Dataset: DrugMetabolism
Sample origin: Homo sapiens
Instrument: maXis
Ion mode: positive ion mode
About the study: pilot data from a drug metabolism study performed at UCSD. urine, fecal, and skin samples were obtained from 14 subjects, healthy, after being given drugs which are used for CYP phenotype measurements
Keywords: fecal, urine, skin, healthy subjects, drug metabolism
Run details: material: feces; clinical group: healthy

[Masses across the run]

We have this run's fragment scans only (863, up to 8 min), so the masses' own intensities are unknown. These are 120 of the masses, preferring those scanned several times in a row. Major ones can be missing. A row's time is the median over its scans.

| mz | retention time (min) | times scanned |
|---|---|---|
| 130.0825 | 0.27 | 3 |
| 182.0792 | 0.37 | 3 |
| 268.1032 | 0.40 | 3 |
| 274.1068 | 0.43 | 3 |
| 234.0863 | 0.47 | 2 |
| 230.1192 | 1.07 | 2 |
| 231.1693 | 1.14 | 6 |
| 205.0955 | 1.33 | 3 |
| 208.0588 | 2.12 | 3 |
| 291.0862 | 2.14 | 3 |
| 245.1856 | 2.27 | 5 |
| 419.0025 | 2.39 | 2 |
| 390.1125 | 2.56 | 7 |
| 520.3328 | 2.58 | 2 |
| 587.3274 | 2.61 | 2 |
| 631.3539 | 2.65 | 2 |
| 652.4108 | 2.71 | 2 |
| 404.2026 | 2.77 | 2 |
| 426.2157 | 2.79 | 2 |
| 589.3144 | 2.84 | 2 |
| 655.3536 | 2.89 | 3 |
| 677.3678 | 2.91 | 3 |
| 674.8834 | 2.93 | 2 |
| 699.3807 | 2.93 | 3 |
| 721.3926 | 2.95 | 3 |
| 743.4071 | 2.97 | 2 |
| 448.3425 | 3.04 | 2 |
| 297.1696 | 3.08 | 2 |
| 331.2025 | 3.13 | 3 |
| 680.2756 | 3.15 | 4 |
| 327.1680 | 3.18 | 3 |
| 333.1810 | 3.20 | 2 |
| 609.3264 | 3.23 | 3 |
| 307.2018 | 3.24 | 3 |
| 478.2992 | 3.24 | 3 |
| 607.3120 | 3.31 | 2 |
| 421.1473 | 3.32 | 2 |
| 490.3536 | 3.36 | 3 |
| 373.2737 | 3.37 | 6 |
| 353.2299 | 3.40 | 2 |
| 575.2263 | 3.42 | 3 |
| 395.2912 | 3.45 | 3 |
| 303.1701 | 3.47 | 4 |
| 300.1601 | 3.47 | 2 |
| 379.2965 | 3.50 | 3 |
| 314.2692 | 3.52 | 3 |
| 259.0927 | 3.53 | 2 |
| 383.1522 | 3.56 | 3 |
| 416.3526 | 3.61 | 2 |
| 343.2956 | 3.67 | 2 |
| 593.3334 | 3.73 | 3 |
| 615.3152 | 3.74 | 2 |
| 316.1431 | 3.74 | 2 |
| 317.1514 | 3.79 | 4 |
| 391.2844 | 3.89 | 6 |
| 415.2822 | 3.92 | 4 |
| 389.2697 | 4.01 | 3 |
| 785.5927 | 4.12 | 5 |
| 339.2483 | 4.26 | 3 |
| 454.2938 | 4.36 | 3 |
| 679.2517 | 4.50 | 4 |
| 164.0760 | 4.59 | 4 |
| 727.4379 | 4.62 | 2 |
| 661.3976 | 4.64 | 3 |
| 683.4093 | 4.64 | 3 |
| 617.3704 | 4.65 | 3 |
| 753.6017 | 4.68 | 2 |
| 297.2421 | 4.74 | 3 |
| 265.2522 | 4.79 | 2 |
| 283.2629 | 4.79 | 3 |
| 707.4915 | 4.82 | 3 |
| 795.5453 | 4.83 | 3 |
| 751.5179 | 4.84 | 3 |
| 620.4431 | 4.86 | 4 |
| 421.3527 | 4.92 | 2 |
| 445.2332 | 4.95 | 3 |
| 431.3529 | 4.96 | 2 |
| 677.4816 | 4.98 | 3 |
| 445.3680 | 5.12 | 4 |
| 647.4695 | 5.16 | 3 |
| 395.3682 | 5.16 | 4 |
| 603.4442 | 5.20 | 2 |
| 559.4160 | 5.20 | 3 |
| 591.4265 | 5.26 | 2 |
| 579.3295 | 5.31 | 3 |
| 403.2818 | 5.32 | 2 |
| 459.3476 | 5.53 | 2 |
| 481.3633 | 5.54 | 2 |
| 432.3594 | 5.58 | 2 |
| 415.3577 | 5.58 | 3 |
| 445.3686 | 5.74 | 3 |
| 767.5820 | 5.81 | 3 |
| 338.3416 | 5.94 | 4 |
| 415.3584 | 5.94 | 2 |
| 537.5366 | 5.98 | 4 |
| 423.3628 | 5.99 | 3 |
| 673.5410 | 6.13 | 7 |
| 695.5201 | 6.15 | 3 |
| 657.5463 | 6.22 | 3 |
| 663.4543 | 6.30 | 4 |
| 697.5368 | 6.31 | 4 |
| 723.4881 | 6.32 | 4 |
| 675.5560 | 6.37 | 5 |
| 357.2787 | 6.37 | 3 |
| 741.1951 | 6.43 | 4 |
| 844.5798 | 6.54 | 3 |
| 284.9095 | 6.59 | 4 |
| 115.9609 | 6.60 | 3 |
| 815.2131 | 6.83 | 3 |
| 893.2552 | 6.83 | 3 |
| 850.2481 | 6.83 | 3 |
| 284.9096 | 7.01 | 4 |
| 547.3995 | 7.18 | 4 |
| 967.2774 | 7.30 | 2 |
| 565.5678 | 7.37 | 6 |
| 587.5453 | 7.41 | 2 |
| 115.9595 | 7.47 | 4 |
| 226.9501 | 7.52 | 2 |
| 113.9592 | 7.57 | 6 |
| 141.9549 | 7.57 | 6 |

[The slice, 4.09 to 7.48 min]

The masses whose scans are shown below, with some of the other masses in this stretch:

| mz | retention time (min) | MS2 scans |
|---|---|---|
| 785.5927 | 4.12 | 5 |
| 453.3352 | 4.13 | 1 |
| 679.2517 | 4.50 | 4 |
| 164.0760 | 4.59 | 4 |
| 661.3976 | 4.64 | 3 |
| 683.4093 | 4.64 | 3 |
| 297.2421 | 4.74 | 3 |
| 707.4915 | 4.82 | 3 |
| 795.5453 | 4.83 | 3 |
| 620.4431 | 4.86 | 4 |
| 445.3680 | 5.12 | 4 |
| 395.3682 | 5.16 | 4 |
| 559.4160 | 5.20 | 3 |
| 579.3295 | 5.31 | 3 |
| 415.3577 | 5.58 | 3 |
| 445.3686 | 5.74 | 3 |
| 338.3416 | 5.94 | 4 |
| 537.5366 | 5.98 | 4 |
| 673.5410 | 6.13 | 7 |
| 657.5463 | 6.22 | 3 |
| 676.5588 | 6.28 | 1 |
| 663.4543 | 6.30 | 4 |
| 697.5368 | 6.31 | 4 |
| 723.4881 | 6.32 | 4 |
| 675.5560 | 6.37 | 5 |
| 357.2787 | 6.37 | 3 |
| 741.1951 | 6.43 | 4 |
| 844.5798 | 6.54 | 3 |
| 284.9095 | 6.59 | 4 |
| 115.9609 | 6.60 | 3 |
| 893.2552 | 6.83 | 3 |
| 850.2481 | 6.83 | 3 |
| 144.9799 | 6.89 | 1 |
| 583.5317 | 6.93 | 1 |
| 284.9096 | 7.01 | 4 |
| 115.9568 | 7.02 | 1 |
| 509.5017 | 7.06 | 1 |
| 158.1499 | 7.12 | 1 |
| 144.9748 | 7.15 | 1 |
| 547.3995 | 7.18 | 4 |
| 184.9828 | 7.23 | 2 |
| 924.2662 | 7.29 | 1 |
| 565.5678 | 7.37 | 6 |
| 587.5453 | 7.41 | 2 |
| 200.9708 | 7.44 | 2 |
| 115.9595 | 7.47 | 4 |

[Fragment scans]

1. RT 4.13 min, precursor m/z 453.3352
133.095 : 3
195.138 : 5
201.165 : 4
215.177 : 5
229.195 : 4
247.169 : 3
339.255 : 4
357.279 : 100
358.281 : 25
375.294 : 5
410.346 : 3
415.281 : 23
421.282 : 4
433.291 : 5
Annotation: Tentative composition C30H45O3+.
Annotated peaks: m/z 195.138 C12H19O2+ | m/z 215.177 C16H23+ | m/z 229.195 C17H25+ | m/z 357.279 C24H37O2+ loss of C6H8O

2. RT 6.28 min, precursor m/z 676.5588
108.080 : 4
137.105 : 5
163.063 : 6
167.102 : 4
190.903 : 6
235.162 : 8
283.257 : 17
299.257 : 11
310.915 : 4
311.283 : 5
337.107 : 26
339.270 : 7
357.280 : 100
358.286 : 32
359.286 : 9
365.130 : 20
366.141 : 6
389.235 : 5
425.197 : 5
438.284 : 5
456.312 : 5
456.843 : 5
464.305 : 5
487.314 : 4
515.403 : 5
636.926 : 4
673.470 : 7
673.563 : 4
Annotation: Tentative composition C42H75O6+. What was isolated is the M+1 isotope of that ion.

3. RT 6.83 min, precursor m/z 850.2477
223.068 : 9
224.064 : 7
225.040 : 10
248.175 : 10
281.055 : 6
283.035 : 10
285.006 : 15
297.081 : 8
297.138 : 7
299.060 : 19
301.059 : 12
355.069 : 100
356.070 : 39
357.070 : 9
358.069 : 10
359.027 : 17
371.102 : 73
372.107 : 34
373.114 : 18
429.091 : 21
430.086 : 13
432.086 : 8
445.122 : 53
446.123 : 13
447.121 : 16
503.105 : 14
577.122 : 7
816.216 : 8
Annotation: Likely siloxane background ion. This scan alone may not settle the call.

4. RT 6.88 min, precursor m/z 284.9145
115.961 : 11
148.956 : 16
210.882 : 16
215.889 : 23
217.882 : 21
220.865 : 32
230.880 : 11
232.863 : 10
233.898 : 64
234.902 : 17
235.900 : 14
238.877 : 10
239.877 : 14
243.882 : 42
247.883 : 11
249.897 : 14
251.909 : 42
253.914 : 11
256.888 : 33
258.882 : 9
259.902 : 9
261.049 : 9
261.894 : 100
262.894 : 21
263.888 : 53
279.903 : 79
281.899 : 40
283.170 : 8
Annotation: Likely inorganic or metal-containing ion.

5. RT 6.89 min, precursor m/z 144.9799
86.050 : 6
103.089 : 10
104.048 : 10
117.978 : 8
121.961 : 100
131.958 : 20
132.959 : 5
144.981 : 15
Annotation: Likely inorganic or metal-containing ion.

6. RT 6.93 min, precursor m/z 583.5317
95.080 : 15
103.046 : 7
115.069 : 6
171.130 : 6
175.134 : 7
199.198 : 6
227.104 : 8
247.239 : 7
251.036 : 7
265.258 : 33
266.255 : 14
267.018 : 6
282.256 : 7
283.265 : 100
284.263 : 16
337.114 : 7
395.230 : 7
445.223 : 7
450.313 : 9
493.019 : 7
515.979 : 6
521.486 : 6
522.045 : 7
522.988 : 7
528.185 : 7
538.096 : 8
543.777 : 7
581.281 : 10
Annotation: Likely formula C36H70O5 ([M+H]+, ion C36H71O5+). Likely class: Fatty Acyls. This scan alone may not settle the call.
Possible structures for C36H70O5 [M+H]+ (probability): 12-(12-hydroxyoctadecanoyloxy)octadecanoic acid, CCCCCCC(O)CCCCCCCCCCC(=O)OC(CCCCCC)CCCCCCCCCCC(=O)O: 0.10 | 12-(7-hydroxyoctadecanoyloxy)octadecanoic acid, CCCCCCCCCCCC(O)CCCCCC(=O)OC(CCCCCC)CCCCCCCCCCC(=O)O: 0.05 | none of these: 0.85
Annotated peaks: m/z 247.239 C18H31+ | m/z 283.265 C18H35O2+ | m/z 521.486 C34H65O3+ loss of C2H6O2

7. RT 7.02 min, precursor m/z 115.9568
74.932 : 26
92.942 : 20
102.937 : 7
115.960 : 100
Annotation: Likely inorganic or metal-containing ion.

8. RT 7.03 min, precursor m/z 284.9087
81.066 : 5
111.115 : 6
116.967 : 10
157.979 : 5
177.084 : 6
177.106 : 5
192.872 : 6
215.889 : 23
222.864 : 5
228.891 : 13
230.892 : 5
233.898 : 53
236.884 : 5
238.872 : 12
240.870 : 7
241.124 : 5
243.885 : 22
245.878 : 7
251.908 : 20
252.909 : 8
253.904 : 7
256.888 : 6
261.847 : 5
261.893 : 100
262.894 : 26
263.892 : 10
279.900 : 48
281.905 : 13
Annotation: Likely inorganic or metal-containing ion.

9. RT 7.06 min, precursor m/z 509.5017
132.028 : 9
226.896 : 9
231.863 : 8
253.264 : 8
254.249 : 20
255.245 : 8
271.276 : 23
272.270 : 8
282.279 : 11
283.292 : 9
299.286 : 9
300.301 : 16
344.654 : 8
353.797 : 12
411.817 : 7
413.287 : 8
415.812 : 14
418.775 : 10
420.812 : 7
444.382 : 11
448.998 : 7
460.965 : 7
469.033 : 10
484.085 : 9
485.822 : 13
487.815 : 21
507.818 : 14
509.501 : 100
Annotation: Ion formula C32H65N2O2+; adduct and structure open. This scan alone may not settle the call.

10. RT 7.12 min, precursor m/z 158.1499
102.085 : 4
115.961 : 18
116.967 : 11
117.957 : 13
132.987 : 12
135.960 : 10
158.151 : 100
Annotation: Likely inorganic or metal-containing ion. This scan alone may not settle the call.

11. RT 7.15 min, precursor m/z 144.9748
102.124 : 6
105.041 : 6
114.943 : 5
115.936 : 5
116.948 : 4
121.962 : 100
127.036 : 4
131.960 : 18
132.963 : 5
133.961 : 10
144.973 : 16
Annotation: Likely inorganic or metal-containing ion. This scan alone may not settle the call.

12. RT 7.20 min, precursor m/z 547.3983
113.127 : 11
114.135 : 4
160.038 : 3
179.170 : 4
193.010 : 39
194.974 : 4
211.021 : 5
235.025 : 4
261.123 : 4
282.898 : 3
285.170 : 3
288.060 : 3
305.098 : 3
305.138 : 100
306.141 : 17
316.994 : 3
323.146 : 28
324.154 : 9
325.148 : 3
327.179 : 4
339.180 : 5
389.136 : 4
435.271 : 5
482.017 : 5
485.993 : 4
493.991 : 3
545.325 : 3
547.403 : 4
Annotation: Tentatively Tris(2-ethylhexyl)trimellitate, CCCCC(CC)COC(=O)c1ccc(C(=O)OCC(CC)CCCC)c(C(=O)OCC(CC)CCCC)c1 or a related isomer (C33H54O6, [M+H]+). This scan alone may not settle the call.
Possible structures for C33H54O6 [M+H]+ (probability): Tris(2-ethylhexyl)trimellitate, CCCCC(CC)COC(=O)c1ccc(C(=O)OCC(CC)CCCC)c(C(=O)OCC(CC)CCCC)c1: 0.35 | trioctyl benzene-1,2,4-tricarboxylate, CCCCCCCCOC(=O)c1ccc(C(=O)OCCCCCCCC)c(C(=O)OCCCCCCCC)c1: 0.16 | tris(2-methylheptyl) benzene-1,2,4-tricarboxylate, CCCCCC(C)COC(=O)c1ccc(C(=O)OCC(C)CCCCC)c(C(=O)OCC(C)CCCCC)c1: 0.09 | CCCCCC(C)COC(=O)c1ccc(C(=O)OCCC(C)CCCC)c(C(=O)OCCCCC(C)CC)c1: 0.03 | none of these: 0.37
Annotated peaks: m/z 211.021 C9H7O6+ | m/z 305.138 C17H21O5+ | m/z 323.146 C17H23O6+ | m/z 327.179 C17H27O6+ | m/z 339.180 C18H27O6+ | m/z 435.271 C25H39O6+ | m/z 547.403 C33H55O6+ (precursor)

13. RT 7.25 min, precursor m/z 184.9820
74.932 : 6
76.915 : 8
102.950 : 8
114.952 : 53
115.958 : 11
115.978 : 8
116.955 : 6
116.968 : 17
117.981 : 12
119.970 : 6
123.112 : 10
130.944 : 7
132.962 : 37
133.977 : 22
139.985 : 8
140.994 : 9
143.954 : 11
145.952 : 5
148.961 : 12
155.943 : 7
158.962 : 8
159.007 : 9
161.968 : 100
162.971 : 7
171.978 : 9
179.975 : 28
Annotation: Likely inorganic or metal-containing ion.

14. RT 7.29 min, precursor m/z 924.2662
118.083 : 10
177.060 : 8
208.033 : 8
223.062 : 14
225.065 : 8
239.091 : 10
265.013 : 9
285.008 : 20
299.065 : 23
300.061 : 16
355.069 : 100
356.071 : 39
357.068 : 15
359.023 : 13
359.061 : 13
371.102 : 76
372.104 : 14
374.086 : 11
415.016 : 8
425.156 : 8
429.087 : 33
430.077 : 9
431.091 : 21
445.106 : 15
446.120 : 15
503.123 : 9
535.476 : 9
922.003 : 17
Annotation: Likely siloxane background ion. This scan alone may not settle the call.

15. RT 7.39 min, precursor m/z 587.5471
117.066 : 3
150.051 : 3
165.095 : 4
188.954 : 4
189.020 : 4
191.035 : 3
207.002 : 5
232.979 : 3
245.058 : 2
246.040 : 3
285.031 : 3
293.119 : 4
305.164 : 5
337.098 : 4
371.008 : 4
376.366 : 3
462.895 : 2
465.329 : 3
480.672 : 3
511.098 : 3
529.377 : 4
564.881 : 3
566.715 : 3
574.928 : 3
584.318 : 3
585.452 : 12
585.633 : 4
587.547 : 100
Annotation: Ion formula C36H72N2NaO2+; adduct and structure open. This ion alone may not settle the call.

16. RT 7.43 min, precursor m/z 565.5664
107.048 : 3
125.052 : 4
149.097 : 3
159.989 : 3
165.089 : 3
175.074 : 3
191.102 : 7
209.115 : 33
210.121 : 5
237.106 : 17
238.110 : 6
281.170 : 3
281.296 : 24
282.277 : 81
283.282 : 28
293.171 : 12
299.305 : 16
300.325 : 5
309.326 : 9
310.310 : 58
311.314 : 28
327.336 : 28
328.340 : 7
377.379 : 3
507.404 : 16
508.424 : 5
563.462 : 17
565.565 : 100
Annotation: Likely N-[2-(hexadecanoylamino)ethyl]octadecanamide, CCCCCCCCCCCCCCCCCC(=O)NCCNC(=O)CCCCCCCCCCCCCCC or a close isomer (C36H72N2O2, [M+H]+).
Annotated peaks: m/z 107.048 C7H7O+ | m/z 281.296 C18H37N2+ | m/z 282.277 C18H36NO+ | m/z 299.305 C18H39N2O+ | m/z 300.325 C19H42NO+ | m/z 309.326 C20H41N2+ | m/z 310.310 C20H40NO+ | m/z 327.336 C20H43N2O+ | m/z 565.565 C36H73N2O2+ (precursor)

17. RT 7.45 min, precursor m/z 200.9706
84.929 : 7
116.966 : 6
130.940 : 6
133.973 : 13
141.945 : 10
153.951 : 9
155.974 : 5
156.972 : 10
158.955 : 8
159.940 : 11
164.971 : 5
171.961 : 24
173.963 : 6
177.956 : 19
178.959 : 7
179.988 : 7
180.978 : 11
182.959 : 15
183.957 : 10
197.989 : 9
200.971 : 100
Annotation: Likely inorganic or metal-containing ion. This scan alone may not settle the call.

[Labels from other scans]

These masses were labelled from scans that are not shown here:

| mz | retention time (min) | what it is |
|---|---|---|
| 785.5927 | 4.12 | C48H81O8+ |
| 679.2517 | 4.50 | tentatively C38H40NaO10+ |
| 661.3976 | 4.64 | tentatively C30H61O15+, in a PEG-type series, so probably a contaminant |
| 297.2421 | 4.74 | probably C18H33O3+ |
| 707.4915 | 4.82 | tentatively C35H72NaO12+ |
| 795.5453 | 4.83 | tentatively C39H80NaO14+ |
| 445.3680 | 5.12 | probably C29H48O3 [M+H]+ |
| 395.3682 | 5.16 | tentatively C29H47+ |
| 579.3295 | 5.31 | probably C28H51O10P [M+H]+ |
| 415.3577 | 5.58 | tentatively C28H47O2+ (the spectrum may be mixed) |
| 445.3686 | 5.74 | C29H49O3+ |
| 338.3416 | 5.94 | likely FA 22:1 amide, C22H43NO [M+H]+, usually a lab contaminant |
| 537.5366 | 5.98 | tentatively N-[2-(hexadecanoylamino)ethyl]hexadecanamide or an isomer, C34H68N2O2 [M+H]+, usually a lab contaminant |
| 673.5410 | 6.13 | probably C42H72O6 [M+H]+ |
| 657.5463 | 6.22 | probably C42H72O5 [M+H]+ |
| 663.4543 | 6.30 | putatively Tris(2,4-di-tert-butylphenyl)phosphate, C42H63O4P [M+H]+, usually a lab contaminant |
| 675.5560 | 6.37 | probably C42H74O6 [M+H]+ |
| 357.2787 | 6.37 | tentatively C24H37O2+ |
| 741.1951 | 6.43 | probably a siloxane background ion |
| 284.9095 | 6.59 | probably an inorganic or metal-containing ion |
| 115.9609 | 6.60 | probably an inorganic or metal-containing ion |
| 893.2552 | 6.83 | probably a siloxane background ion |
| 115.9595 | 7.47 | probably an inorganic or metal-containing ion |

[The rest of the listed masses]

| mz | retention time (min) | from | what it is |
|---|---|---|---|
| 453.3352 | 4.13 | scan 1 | tentatively C30H45O3+ |
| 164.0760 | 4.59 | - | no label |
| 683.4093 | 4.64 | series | likely a PEG-type polymer or detergent, in a series 44.026 Da apart in neutral mass |
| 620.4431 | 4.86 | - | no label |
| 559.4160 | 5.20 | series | likely a PEG-type polymer or detergent, in a series 44.026 Da apart in neutral mass |
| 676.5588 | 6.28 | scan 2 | perhaps an isotope peak of C42H75O6+ |
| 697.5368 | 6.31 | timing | probably [M+Na]+ of the molecule that gives 675.5560 (C42H74O6) |
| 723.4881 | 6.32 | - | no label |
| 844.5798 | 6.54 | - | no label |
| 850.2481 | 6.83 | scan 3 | probably a siloxane background ion |
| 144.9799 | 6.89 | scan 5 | probably an inorganic or metal-containing ion |
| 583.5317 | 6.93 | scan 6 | probably C36H70O5 [M+H]+ |
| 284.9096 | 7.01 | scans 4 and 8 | probably an inorganic or metal-containing ion |
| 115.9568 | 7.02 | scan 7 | probably an inorganic or metal-containing ion |
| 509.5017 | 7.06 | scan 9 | probably C32H65N2O2+ |
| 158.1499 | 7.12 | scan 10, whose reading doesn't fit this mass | no label |
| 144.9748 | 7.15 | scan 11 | probably an inorganic or metal-containing ion |
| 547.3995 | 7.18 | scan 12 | tentatively Tris(2-ethylhexyl)trimellitate or an isomer, C33H54O6 [M+H]+, usually a lab contaminant |
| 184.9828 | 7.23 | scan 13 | probably an inorganic or metal-containing ion |
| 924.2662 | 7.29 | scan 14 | probably a siloxane background ion |
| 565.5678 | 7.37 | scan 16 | likely N-[2-(hexadecanoylamino)ethyl]octadecanamide or an isomer, C36H72N2O2 [M+H]+, usually a lab contaminant |
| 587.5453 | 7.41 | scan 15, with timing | probably [M+Na]+ of the molecule that gives 565.5678 (likely N-[2-(hexadecanoylamino)ethyl]octadecanamide or an isomer), usually a lab contaminant |
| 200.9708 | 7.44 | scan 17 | probably an inorganic or metal-containing ion |

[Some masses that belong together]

- At 6.37 min, 2 masses probably come from one molecule, C42H74O6: 675.5560 [M+H]+ and 697.5368 [M+Na]+.
- At 7.37 min, 2 masses probably come from one molecule, likely N-[2-(hexadecanoylamino)ethyl]octadecanamide or an isomer (C36H72N2O2), usually a lab contaminant: 565.5678 [M+H]+ and 587.5453 [M+Na]+.